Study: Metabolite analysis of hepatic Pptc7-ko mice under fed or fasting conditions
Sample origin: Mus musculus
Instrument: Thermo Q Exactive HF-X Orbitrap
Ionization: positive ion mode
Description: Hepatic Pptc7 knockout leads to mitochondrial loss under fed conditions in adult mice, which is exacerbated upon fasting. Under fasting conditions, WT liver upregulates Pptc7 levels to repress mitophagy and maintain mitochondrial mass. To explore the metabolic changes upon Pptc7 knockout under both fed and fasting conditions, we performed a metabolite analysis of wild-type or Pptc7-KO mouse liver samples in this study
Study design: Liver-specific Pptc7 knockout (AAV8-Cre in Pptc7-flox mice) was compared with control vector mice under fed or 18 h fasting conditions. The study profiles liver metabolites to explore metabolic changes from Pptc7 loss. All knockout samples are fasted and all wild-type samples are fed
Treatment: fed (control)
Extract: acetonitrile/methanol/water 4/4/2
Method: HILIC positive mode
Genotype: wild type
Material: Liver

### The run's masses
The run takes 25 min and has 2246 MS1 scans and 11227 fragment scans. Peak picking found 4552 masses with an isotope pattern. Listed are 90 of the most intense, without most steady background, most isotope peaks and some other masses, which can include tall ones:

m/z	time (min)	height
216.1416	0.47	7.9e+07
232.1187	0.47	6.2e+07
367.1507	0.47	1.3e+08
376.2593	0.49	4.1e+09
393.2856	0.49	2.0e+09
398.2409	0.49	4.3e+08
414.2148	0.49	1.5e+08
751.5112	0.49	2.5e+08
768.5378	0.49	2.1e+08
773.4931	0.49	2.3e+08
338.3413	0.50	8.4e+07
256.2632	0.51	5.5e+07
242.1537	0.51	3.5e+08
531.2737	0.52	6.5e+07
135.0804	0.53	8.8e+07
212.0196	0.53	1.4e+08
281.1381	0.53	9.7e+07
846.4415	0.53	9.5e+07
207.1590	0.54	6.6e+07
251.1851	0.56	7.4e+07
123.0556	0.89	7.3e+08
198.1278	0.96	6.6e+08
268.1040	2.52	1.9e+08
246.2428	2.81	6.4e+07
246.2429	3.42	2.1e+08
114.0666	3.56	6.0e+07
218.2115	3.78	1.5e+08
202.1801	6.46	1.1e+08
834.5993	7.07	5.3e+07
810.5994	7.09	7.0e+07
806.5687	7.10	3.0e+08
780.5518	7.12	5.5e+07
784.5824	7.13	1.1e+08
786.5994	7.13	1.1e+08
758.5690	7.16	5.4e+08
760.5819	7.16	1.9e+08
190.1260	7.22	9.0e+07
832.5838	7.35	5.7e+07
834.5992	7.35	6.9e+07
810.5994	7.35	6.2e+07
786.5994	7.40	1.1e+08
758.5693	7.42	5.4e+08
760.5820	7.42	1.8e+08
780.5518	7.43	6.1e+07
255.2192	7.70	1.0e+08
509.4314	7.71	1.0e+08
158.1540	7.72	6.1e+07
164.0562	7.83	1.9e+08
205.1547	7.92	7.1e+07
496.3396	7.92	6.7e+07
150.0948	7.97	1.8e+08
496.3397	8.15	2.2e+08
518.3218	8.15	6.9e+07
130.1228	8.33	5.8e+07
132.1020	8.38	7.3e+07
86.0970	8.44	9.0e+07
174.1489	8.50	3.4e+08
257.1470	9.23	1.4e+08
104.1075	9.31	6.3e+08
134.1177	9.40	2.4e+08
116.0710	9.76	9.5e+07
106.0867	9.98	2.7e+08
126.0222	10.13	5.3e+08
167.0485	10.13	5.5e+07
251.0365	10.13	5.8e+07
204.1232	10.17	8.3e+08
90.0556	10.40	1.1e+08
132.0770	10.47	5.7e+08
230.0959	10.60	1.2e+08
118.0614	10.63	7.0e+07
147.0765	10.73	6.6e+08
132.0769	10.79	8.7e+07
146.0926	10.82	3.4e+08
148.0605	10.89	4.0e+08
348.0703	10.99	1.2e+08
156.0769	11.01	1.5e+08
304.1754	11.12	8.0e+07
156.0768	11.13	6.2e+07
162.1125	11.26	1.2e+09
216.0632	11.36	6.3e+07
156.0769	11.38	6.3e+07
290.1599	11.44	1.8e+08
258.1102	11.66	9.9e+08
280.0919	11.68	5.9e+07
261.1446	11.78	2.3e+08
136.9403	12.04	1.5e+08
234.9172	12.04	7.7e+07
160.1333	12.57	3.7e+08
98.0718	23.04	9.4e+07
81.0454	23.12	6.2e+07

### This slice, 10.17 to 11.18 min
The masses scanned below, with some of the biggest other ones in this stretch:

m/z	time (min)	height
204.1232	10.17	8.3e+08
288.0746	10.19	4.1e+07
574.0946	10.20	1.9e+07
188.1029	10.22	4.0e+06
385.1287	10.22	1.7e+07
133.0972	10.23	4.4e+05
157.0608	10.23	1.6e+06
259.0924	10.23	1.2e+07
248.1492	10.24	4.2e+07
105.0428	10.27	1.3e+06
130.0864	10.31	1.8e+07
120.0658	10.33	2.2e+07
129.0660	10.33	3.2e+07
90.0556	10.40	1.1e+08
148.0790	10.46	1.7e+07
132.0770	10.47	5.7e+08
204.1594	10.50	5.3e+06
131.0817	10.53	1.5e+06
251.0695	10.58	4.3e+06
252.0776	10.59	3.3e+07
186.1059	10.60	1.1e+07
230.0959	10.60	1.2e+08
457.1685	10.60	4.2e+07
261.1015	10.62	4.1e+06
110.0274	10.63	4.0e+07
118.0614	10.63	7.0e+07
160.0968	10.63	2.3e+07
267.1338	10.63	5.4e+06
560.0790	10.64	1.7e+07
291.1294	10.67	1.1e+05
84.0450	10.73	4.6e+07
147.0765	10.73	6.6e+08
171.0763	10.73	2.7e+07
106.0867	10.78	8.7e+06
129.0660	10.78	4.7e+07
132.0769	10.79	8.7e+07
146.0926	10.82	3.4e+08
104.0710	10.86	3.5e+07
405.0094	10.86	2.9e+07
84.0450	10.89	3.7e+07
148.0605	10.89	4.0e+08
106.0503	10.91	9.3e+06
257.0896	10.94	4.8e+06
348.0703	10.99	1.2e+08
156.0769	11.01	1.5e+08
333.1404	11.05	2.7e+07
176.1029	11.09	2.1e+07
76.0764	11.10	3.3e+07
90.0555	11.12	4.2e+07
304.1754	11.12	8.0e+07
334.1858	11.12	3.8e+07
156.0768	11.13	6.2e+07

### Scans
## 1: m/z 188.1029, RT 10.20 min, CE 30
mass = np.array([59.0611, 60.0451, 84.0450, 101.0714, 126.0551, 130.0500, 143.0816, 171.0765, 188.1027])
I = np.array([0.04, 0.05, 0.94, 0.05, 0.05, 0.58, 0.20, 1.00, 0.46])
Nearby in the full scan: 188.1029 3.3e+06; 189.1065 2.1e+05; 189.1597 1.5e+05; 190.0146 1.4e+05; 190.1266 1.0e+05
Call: Likely formula C7H13N3O3 ([M+H]+, ion C7H14N3O3+).
Structure candidates for C7H13N3O3 [M+H]+, most likely first: CC(=N)NC(=O)CCC(N)C(=O)O (in silico) (0.13) | CC(=O)NC(CCC(=N)N)C(=O)O (in silico) (0.05) | 5-amino-2-(1-aminoethylideneamino)-5-oxopentanoic acid, CC(N)=NC(CCC(N)=O)C(=O)O (0.05) | not listed (0.77)

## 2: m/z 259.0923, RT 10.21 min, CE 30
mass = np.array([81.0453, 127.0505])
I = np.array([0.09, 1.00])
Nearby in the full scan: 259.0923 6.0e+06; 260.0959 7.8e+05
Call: Fragment formulas: 127.0505 C5H7N2O2+, 81.0453 C4H5N2+. Likely formula C10H14N2O6 ([M+H]+, ion C10H15N2O6+).
Structure candidates for C10H14N2O6 [M+H]+, most likely first: Imidazoleacetic acid riboside, O=C(O)Cc1cn(C2OC(CO)C(O)C2O)cn1 (0.45) | not listed (0.55)

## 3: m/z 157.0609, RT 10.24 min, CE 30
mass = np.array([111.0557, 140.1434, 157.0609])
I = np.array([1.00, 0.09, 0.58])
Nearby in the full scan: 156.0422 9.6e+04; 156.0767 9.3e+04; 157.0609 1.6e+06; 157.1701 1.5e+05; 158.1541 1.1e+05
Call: Likely formula C6H8N2O3 ([M+H]+, ion C6H9N2O3+).
Structure candidates for C6H8N2O3 [M+H]+, most likely first: O=C(O)C(O)Cc1c[nH]cn1 (0.35) | 2-(5-hydroxy-3-methylimidazol-4-yl)acetic acid, Cn1cnc(O)c1CC(=O)O (0.04) | 2-hydroxy-2-(3-methylimidazol-4-yl)acetic acid, Cn1cncc1C(O)C(=O)O (0.04) | not listed (0.57)

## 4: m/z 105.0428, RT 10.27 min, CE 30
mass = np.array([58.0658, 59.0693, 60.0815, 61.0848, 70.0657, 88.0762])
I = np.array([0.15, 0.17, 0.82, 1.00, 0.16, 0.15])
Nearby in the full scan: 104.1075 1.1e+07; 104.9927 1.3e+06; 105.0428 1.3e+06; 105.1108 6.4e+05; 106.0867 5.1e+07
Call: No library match. No formula scored well. The spectrum may be mixed.

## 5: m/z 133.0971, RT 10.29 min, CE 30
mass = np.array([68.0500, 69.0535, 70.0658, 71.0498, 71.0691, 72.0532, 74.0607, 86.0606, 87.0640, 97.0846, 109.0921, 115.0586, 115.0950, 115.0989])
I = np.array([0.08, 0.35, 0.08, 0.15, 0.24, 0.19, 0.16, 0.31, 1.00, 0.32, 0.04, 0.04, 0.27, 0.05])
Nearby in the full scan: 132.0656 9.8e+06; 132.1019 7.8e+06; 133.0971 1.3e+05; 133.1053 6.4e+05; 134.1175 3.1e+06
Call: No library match. No formula scored well. Low-mass fragments fit 86.0606 C4H8NO+, 74.0607 C3H8NO+, 71.0498 C4H7O+, 70.0658 C4H8N+. The spectrum may be mixed.

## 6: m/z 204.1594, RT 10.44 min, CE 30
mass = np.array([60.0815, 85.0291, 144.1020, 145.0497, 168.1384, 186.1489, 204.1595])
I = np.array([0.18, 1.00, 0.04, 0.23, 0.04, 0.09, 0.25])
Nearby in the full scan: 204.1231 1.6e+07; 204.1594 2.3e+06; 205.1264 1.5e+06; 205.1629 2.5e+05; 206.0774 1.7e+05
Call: The ion is C10H22NO3+.

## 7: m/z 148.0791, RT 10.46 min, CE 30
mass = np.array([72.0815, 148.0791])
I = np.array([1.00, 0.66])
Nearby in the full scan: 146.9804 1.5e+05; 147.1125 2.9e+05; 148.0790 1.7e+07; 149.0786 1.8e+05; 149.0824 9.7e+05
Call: The ion is C6H14NOS+.

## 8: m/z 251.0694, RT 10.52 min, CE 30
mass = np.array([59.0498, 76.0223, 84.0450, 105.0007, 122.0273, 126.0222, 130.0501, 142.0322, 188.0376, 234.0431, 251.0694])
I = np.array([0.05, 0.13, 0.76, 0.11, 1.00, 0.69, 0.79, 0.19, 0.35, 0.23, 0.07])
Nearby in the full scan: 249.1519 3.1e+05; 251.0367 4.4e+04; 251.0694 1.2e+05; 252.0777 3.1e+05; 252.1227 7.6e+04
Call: gamma-Glutamylcysteine, C8H14N2O5S, [M+H]+, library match (level 2). SMILES NC(CCC(O)=NC(CS)C(=O)O)C(=O)O

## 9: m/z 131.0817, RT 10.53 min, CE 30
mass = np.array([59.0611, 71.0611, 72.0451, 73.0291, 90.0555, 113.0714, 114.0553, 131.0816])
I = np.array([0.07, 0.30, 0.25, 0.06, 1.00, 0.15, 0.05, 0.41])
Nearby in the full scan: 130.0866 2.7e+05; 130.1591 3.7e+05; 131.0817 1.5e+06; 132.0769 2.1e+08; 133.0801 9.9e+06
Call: Peaks explained: 90.0555 C3H8NO2+, 71.0611 C3H7N2+. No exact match. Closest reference: 3-Guanidinopropionic acid, N=C(N)NCCC(=O)O ([M+H]+ 132.0768), shifted by -0.9952 (+CH -N). Ion C5H11N2O2+, neutral C5H10N2O2.

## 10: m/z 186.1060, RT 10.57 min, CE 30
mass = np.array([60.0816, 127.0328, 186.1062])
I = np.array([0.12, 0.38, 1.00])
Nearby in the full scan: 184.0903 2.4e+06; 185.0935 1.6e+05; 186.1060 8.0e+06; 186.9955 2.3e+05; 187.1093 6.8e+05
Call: The ion is C8H16N3S+. May be an in-source fragment.

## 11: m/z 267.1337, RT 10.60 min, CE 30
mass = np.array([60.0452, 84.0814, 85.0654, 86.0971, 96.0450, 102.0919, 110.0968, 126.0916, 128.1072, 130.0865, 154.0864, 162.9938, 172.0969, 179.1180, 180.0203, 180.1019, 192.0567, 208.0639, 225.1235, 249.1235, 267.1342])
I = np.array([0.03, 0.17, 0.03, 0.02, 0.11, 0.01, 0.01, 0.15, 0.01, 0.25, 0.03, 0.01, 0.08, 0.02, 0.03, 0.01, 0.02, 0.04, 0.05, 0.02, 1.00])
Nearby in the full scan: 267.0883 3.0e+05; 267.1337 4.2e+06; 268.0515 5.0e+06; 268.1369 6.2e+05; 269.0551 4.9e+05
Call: The ion is C13H19N2O4+.
Structure candidates for C13H18N2O4 [M+H]+, most likely first: CC(=O)NC(CCCCn1ccc(=O)cc1)C(=O)O (in silico) (0.12) | CC(=O)NC(CCCC[n+]1cccc(O)c1)C(=O)[O-] (in silico) (0.03) | not listed (0.85)

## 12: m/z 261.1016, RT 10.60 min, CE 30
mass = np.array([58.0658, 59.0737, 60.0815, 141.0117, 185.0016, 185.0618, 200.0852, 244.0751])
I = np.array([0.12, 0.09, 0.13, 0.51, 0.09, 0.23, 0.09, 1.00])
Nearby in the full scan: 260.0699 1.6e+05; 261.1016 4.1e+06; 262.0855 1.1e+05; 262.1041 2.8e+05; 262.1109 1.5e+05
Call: The ion is C9H17N4O3S+. Another ion of the same compound would help confirm this.

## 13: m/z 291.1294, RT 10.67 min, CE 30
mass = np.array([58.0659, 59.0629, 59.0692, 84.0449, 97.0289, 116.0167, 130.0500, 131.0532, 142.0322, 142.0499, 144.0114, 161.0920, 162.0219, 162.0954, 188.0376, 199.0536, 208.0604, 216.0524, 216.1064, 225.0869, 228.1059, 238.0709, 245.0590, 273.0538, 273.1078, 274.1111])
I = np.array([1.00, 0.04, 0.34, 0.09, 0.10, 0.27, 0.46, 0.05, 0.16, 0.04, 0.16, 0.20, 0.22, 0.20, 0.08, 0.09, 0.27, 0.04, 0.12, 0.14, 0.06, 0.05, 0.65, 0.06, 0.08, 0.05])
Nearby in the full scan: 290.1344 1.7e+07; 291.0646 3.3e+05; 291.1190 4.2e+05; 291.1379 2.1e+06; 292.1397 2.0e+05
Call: Ion formula probably C10H19N4O6+. This spectrum alone may not be enough to confirm it. The spectrum may be mixed.

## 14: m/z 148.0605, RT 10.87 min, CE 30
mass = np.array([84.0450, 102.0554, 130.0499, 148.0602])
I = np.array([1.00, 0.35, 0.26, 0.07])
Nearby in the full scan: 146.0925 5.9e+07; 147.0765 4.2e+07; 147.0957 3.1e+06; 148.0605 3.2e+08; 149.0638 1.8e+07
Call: The ion is C5H10NO4+.

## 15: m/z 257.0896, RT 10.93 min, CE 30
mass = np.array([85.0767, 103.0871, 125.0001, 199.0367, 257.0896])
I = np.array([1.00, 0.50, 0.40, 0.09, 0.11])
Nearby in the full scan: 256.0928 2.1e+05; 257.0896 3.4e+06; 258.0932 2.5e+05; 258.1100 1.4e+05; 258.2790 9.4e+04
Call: Ion formula probably C7H18N2O6P+.

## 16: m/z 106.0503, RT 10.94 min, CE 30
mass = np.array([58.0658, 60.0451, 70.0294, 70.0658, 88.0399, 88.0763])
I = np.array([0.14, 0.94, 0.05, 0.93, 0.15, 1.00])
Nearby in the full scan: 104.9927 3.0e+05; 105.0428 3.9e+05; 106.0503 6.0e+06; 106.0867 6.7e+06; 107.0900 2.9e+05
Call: [M+H]+ of C3H7NO3, probably SERINE, NC(CO)C(=O)O. The spectrum may be mixed.

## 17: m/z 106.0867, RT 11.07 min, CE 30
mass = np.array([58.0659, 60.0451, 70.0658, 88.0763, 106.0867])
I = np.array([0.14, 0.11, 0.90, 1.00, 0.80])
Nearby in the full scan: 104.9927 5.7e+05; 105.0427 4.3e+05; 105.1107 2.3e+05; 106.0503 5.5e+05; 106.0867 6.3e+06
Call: Likely Diethanolamine, OCCNCCO or a close isomer (C4H11NO2, [M+H]+).
Structure candidates for C4H11NO2 [M+H]+, most likely first: Diethanolamine, OCCNCCO (0.46) | not listed (0.54)

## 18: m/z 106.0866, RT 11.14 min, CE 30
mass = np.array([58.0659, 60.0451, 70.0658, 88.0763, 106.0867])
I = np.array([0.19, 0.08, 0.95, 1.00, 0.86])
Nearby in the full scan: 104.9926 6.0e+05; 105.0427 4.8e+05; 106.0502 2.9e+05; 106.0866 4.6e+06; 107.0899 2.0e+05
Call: Peaks explained: 88.0763 C4H10NO+, 70.0658 C4H8N+, 60.0451 C2H6NO+, 58.0659 C3H8N+. Likely Diethanolamine, OCCNCCO or a close isomer (C4H11NO2, [M+H]+).
Structure candidates for C4H11NO2 [M+H]+, most likely first: Diethanolamine, OCCNCCO (0.46) | not listed (0.54)

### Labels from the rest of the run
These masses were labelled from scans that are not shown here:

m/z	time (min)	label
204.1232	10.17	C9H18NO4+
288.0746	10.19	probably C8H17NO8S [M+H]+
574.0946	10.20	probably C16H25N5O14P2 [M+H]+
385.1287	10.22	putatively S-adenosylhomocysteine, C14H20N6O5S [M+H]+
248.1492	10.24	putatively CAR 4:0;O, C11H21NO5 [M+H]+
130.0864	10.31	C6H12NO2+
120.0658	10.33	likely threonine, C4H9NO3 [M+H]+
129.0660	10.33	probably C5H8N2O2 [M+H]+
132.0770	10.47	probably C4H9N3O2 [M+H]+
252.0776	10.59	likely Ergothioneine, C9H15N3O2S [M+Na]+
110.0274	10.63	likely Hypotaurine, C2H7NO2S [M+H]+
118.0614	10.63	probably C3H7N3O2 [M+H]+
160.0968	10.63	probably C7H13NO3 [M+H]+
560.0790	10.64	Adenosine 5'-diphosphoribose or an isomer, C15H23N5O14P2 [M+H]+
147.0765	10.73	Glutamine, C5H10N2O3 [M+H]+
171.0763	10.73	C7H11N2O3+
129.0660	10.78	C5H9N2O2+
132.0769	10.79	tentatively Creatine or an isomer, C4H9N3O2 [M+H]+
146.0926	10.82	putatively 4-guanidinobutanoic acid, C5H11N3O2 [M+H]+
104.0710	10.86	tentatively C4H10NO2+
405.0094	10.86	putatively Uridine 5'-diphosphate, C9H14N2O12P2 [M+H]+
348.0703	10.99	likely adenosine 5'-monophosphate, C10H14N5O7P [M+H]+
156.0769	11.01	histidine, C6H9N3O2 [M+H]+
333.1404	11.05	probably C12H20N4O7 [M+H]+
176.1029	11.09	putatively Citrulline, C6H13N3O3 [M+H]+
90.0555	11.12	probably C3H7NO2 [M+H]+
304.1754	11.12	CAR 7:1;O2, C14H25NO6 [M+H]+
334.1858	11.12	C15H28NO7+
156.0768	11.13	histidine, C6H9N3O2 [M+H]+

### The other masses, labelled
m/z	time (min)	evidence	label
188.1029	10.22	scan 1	probably C7H13N3O3 [M+H]+
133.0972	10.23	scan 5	no label
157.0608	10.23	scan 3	probably C6H8N2O3 [M+H]+
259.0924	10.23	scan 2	probably C10H14N2O6 [M+H]+
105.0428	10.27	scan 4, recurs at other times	no label (perhaps background, or a peak's tail)
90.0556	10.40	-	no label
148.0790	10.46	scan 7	C6H14NOS+
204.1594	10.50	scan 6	C10H22NO3+
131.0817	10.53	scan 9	probably C5H10N2O2 [M+H]+
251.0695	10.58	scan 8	putatively gamma-Glutamylcysteine, C8H14N2O5S [M+H]+
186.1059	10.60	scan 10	C8H16N3S+
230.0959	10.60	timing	probably [M+H]+ of the molecule that gives 252.0776 (likely Ergothioneine)
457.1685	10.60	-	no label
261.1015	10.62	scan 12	probably C9H17N4O3S+
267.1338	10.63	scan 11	C13H19N2O4+
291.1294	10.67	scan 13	tentatively C10H19N4O6+ (the spectrum may be mixed)
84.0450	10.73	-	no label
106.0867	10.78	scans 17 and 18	likely Diethanolamine or an isomer, C4H11NO2 [M+H]+, usually a lab contaminant
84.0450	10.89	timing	probably an in-source fragment of the molecule that gives 148.0605 (C5H10NO4+)
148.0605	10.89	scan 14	C5H10NO4+
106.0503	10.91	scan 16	likely SERINE, C3H7NO3 [M+H]+ (the spectrum may be mixed)
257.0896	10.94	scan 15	tentatively C7H18N2O6P+
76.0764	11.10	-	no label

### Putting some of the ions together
- At 10.59 min, 2 masses probably come from one molecule, likely Ergothioneine (C9H15N3O2S): 252.0776 [M+Na]+ and 230.0959 [M+H]+.